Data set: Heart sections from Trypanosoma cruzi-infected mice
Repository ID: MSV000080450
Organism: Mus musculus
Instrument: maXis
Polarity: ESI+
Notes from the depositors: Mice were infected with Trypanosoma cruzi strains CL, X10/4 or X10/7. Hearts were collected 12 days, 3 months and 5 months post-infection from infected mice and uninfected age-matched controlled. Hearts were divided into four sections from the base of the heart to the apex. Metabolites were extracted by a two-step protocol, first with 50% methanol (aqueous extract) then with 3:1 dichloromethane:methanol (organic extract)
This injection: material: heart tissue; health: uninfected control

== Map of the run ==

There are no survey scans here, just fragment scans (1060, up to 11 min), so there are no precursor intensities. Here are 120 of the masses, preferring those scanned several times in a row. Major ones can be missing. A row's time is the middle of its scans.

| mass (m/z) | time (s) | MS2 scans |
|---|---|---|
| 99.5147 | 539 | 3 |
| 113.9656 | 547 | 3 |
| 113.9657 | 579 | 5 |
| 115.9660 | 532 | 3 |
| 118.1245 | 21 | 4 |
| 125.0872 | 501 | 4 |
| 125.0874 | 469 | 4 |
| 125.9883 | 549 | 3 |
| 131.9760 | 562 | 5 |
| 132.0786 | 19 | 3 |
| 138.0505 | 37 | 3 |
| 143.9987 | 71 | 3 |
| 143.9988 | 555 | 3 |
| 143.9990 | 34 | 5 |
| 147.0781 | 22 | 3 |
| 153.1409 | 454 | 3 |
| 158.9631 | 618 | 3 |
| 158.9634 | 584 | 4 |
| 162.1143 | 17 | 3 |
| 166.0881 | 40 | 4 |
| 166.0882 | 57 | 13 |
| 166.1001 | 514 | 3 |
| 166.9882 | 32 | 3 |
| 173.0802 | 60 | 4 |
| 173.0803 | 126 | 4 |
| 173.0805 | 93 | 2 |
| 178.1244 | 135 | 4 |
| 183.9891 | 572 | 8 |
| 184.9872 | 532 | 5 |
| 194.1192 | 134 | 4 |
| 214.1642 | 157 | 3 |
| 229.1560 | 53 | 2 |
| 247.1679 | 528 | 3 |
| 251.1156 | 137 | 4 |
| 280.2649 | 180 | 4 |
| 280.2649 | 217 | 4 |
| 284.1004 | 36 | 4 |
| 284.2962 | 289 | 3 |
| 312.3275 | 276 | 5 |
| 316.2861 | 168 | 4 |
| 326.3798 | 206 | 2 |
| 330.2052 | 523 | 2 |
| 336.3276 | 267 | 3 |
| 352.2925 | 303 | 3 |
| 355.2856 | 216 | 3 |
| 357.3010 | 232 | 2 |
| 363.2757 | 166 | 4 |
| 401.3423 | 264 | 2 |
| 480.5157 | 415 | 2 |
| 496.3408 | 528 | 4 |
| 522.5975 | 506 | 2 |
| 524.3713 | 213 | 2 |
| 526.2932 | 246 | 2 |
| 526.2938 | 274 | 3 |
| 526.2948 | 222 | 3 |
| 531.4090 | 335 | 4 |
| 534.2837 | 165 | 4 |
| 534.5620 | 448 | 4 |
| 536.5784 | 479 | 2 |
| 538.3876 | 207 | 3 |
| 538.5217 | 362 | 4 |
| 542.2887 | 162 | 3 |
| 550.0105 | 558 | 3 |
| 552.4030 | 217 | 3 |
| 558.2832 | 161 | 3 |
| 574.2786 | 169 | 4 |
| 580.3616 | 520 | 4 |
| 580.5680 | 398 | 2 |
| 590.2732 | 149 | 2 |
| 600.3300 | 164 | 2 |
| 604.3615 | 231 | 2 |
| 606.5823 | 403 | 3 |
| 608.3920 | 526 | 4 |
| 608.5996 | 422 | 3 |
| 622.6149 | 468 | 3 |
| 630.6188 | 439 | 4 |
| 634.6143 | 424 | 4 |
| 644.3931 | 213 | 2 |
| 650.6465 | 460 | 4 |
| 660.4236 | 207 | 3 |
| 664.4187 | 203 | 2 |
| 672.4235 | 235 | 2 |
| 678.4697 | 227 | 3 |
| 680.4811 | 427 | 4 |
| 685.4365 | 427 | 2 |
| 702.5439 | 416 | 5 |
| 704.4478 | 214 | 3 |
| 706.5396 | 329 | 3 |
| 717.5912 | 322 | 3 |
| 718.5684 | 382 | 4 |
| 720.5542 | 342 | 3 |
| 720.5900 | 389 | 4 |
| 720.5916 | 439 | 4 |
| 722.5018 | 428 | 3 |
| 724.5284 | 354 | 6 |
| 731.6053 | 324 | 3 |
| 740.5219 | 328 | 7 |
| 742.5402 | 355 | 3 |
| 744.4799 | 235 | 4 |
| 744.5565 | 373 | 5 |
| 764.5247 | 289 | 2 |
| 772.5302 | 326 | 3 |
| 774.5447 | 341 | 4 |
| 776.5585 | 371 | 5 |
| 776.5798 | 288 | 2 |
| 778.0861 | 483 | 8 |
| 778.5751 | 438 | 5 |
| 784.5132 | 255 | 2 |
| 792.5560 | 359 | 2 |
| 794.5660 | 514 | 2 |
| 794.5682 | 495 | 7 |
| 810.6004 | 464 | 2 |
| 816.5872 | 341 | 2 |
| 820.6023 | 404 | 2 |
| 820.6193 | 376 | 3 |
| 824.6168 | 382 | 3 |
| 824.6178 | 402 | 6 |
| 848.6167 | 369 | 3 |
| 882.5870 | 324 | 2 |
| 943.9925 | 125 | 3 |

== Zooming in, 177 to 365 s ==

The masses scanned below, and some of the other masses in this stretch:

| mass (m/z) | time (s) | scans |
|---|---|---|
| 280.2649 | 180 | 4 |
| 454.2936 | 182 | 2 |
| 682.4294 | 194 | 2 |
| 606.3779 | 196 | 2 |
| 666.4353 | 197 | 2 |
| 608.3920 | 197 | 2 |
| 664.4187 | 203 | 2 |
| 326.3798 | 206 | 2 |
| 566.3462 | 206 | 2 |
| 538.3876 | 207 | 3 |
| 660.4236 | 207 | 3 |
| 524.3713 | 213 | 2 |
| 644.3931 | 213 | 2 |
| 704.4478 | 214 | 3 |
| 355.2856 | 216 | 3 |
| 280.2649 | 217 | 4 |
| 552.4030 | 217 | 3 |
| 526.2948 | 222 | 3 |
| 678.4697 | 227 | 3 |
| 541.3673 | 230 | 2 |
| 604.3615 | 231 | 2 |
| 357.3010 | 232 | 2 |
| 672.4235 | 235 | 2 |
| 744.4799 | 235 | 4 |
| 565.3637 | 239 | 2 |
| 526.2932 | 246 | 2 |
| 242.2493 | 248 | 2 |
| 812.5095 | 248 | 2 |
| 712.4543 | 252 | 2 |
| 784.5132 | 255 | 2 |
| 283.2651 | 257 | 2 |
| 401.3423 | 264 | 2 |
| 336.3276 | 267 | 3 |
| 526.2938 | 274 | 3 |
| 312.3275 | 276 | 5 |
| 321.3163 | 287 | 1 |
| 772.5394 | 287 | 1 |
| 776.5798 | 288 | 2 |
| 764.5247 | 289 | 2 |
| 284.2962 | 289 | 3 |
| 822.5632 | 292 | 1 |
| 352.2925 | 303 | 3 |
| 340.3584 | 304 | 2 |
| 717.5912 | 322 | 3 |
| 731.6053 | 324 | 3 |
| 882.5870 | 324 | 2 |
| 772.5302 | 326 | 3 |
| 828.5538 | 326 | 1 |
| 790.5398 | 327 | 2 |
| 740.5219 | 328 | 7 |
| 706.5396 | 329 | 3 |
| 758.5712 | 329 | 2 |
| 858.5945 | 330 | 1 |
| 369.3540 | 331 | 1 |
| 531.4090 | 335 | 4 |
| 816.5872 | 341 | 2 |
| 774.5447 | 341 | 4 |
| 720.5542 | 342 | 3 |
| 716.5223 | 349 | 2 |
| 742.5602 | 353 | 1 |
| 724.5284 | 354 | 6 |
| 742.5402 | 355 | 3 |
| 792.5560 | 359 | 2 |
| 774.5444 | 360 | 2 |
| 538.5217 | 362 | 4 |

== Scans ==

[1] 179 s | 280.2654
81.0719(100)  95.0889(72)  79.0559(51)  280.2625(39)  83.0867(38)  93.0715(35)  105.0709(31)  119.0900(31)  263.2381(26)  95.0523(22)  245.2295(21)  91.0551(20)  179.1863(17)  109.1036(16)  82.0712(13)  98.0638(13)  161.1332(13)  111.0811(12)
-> Composition C18H34NO+; not identified further. This scan alone may not settle the call. Much of the strong signal is not assigned to this ion.

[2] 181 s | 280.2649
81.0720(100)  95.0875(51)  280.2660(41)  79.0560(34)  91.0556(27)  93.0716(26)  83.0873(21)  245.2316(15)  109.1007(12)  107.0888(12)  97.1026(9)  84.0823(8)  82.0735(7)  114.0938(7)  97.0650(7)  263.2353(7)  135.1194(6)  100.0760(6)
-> Composition C18H34NO+; not identified further.

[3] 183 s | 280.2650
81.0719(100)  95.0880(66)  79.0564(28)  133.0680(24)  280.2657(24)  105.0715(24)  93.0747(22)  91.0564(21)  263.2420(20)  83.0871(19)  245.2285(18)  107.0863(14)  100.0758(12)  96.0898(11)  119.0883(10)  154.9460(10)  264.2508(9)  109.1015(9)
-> Composition C18H34NO+; not identified further. This scan alone may not settle the call. Much of the strong signal is not assigned to this ion.

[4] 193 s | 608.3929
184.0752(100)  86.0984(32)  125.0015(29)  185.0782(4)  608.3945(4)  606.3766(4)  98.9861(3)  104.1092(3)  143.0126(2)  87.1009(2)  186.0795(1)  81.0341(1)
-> Tentatively the lipid PC 22:1;O (C30H58NO9P, [M+H]+). Estimated probability 0.65.

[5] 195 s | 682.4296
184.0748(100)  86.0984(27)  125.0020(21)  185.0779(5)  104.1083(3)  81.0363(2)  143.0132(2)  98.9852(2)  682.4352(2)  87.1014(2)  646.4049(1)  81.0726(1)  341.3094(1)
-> Tentative composition C33H65NO11P+. This ion alone may not settle the call. Estimated probability 0.51.

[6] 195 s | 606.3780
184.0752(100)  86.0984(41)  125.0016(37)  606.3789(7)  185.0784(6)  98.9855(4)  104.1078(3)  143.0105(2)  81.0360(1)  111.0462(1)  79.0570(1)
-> Tentatively the lipid PC 22:2;O (C30H56NO9P, [M+H]+). Estimated probability 0.56.
Assigned peaks:
98.9855 H4O4P+
606.3789 C30H57NO9P+ precursor

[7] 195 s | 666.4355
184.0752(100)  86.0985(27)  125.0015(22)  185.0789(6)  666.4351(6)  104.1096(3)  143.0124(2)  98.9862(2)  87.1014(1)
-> Tentatively the lipid PC 25:1;O2 (C33H64NO10P, [M+H]+). Estimated probability 0.70.

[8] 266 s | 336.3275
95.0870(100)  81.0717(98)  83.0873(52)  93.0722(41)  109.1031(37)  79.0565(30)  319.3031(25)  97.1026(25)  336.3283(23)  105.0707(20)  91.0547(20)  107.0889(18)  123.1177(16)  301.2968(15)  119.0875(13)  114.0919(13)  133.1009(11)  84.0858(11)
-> Tentative composition C22H42NO+. Estimated probability 0.79.
Assigned peaks:
83.0873 C6H11+
91.0547 C7H7+
95.0870 C7H11+
97.1026 C7H13+
105.0707 C8H9+
114.0919 C6H12NO+
123.1177 C9H15+
133.1009 C10H13+
319.3031 C22H39O+ loss of NH3
336.3283 C22H42NO+ precursor

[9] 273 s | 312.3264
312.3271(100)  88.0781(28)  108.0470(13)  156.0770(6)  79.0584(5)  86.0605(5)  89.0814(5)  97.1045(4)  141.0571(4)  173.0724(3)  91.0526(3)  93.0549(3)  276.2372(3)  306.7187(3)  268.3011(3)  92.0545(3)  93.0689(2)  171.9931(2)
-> Tentative composition C20H42NO+. This scan alone may not settle the call.

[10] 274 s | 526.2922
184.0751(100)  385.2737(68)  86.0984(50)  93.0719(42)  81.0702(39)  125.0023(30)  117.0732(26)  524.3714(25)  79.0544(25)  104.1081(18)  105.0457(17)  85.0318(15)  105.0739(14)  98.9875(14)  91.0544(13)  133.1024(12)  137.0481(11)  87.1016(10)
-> Tentative composition C27H45NO7P+. Estimated probability 0.52.
Assigned peaks:
79.0544 C6H7+
81.0702 C6H9+
91.0544 C7H7+
104.1081 C5H14NO+
133.1024 C10H13+
385.2737 C25H37O3+

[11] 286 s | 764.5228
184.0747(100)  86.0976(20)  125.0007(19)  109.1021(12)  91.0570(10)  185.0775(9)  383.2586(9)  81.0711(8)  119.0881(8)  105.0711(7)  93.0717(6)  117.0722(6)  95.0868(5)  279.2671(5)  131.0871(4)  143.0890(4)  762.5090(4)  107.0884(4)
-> Tentative composition C43H75NO8P+. Estimated probability 0.76. Class: Glycerophospholipids.
Assigned peaks:
81.0711 C6H9+
86.0976 C5H12N+
93.0717 C7H9+
95.0868 C7H11+
105.0711 C8H9+
109.1021 C8H13+
131.0871 C10H11+
279.2671 C19H35O+

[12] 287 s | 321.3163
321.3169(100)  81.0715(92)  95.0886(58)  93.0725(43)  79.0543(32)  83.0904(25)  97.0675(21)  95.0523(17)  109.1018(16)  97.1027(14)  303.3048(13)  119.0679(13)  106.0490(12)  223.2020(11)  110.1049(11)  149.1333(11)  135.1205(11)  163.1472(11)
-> Composition C22H41O+; not identified further. This scan alone may not settle the call.

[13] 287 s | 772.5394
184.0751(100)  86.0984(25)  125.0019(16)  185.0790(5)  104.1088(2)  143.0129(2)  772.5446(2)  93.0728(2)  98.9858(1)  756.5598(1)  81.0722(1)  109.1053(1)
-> Probably PC 34:3;O, C42H78NO9P, as [M+H]+. Estimated probability 0.87.

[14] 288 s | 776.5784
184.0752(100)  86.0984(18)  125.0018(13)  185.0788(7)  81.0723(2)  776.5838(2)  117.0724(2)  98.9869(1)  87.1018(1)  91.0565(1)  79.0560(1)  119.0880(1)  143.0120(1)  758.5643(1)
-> C42H83NO9P+; most likely C42H82NO9P as [M+H]+. No structure assigned. Estimated probability 0.85. Class: Glycerophospholipids.

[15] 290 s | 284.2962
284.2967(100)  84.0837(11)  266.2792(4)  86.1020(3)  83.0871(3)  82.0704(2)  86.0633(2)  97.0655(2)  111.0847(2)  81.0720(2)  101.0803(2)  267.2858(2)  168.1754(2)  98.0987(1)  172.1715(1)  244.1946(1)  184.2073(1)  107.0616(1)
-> Composition C18H38NO+; not identified further. This scan alone may not settle the call.

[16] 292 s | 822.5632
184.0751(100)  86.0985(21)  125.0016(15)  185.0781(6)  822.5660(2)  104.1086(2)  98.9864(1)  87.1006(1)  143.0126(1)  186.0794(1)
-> Tentative composition C44H82NNaO9P+. This ion alone may not settle the call. Estimated probability 0.74.

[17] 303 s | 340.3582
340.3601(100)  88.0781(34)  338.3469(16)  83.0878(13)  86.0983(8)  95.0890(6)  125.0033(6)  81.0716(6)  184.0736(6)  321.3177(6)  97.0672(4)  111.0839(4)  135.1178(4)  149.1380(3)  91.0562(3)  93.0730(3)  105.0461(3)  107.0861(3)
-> Tentative composition C22H46NO+. This scan alone may not settle the call.

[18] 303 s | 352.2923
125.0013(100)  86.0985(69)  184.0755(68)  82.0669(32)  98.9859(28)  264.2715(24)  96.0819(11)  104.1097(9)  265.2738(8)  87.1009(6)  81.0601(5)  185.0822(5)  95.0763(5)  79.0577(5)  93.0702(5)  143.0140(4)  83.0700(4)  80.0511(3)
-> Low-mass fragments fit 96.0819 C6H10N+, 82.0669 C5H8N+.

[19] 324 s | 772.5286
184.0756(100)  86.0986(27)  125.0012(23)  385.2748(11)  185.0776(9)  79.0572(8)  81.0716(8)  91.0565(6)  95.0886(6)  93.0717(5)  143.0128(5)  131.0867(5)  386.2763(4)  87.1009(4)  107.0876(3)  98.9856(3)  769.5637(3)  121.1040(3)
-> Low-mass fragments fit 93.0717 C7H9+, 81.0716 C6H9+.

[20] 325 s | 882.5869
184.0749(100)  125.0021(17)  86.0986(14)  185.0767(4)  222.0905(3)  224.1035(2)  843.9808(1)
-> Tentative composition C52H83NO8P+. What was isolated is the M+2 isotope of that ion. Estimated probability 0.53.

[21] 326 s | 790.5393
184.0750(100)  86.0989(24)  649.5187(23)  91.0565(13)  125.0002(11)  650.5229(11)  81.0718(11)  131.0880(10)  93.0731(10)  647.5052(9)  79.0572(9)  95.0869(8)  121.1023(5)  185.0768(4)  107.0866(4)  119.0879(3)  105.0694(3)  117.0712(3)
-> Tentative composition C45H77NO8P+. Estimated probability 0.86. Class: Glycerophospholipids.
Assigned peaks:
95.0869 C7H11+
121.1023 C9H13+
649.5187 C43H69O4+

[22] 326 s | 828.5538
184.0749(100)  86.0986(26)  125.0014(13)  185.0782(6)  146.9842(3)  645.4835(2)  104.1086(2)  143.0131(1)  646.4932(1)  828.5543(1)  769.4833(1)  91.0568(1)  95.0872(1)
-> Probably PC 40:9, C48H78NO8P, as [M+H]+. Estimated probability 0.87.

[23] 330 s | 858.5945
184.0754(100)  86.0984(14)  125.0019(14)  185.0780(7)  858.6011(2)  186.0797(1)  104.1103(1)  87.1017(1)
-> Tentative composition C46H85NO11P+. Estimated probability 0.80. Class: Glycerophospholipids.

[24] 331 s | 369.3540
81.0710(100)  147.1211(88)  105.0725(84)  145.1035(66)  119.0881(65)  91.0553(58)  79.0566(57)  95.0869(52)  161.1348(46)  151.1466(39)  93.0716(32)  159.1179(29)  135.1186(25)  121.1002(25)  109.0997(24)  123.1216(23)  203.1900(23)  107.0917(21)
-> Tentative composition C27H45+. Much of the strong signal is not assigned to this ion.

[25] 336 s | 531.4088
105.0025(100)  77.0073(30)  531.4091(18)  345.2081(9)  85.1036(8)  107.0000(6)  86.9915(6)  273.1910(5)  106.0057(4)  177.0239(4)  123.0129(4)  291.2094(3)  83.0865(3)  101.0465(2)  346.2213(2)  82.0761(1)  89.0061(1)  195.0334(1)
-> C30H59O5S+; most likely C30H58O5S as [M+H]+. No structure assigned. Much of the strong signal is not assigned to this ion.

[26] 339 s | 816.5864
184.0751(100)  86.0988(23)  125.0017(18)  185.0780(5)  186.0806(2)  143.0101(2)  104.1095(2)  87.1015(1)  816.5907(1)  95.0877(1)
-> Tentative composition C44H83NO10P+. Estimated probability 0.81. Class: Glycerophospholipids.

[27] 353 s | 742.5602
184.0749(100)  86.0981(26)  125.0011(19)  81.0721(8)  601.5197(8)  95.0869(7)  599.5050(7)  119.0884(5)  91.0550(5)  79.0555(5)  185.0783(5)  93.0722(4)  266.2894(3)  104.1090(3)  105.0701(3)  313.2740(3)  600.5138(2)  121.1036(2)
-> Low-mass fragments fit 95.0869 C7H11+, 91.0550 C7H7+, 86.0981 C5H12N+.

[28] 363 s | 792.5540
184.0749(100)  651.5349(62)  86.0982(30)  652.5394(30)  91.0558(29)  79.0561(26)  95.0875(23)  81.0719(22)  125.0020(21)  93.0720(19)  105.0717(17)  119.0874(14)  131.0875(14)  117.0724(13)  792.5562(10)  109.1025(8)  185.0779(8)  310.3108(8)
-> Composition C45H79NO8P+; not identified further. Estimated probability 0.97. Class: Glycerophospholipids. This scan alone may not settle the call.
Assigned peaks:
79.0561 C6H7+
86.0982 C5H12N+
91.0558 C7H7+
105.0717 C8H9+
109.1025 C8H13+
119.0874 C9H11+
310.3108 C20H40NO+
651.5349 C43H71O4+
792.5562 C45H79NO8P+ precursor

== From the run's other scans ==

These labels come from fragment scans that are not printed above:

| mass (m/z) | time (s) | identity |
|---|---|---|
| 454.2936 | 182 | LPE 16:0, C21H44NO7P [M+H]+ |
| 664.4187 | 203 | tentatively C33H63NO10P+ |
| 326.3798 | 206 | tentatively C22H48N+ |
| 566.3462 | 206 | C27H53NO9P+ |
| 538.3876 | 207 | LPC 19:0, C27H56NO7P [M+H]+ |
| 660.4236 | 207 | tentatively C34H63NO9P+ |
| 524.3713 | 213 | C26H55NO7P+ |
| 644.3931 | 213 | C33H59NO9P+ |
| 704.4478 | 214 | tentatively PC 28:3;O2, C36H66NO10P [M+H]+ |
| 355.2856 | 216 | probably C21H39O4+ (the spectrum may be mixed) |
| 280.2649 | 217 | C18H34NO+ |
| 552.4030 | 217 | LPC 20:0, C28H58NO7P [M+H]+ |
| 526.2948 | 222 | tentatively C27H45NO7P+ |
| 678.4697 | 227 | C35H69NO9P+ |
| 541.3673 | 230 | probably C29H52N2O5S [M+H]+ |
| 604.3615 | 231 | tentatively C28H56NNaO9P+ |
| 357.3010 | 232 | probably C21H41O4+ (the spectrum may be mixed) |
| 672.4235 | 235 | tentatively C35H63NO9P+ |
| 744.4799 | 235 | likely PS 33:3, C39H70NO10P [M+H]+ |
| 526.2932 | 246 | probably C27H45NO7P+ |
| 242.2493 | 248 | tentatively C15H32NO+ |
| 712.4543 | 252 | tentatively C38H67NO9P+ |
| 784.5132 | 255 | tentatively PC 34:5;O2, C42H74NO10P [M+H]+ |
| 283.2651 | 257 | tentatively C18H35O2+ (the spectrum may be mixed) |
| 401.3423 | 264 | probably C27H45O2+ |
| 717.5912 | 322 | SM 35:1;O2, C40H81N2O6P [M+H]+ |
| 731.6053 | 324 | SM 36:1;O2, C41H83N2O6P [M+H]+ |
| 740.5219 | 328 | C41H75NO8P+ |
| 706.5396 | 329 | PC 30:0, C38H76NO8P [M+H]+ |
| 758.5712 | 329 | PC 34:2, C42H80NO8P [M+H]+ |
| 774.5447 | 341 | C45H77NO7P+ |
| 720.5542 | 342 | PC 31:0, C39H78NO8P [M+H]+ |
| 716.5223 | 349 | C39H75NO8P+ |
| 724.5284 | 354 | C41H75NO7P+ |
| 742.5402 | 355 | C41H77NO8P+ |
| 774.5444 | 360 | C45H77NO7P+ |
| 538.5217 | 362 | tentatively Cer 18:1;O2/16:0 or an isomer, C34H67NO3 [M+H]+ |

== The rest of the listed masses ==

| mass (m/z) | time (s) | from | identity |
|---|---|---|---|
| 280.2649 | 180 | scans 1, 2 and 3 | probably C18H34NO+ (the spectrum may be mixed) |
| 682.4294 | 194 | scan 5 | tentatively C33H65NO11P+ |
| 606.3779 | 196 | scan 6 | tentatively PC 22:2;O, C30H56NO9P [M+H]+ |
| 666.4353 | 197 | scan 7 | tentatively PC 25:1;O2, C33H64NO10P [M+H]+ |
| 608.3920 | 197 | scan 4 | tentatively PC 22:1;O, C30H58NO9P [M+H]+ |
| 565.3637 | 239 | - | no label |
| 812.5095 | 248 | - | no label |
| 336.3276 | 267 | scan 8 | tentatively C22H42NO+ |
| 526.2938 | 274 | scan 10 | tentatively C27H45NO7P+ |
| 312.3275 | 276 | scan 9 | tentatively C20H42NO+ |
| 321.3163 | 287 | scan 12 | probably C22H41O+ |
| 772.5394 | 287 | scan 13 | likely PC 34:3;O, C42H78NO9P [M+H]+ |
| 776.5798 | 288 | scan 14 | probably C42H82NO9P [M+H]+ |
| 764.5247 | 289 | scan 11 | tentatively C43H75NO8P+ |
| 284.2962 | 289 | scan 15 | probably C18H38NO+ |
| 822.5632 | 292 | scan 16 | tentatively C44H82NNaO9P+ |
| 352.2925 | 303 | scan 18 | no label |
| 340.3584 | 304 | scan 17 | tentatively C22H46NO+ |
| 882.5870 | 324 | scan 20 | perhaps an isotope peak of C52H83NO8P+ |
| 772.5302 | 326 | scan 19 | no label |
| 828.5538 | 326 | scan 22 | likely PC 40:9, C48H78NO8P [M+H]+ |
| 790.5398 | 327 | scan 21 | tentatively C45H77NO8P+ |
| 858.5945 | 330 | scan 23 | tentatively C46H85NO11P+ |
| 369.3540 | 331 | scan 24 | tentatively C27H45+ (the spectrum may be mixed) |
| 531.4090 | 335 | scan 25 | probably C30H58O5S [M+H]+ (the spectrum may be mixed) |
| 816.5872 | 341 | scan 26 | tentatively C44H83NO10P+ |
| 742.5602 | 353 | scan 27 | no label |
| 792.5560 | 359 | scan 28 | probably C45H79NO8P+ |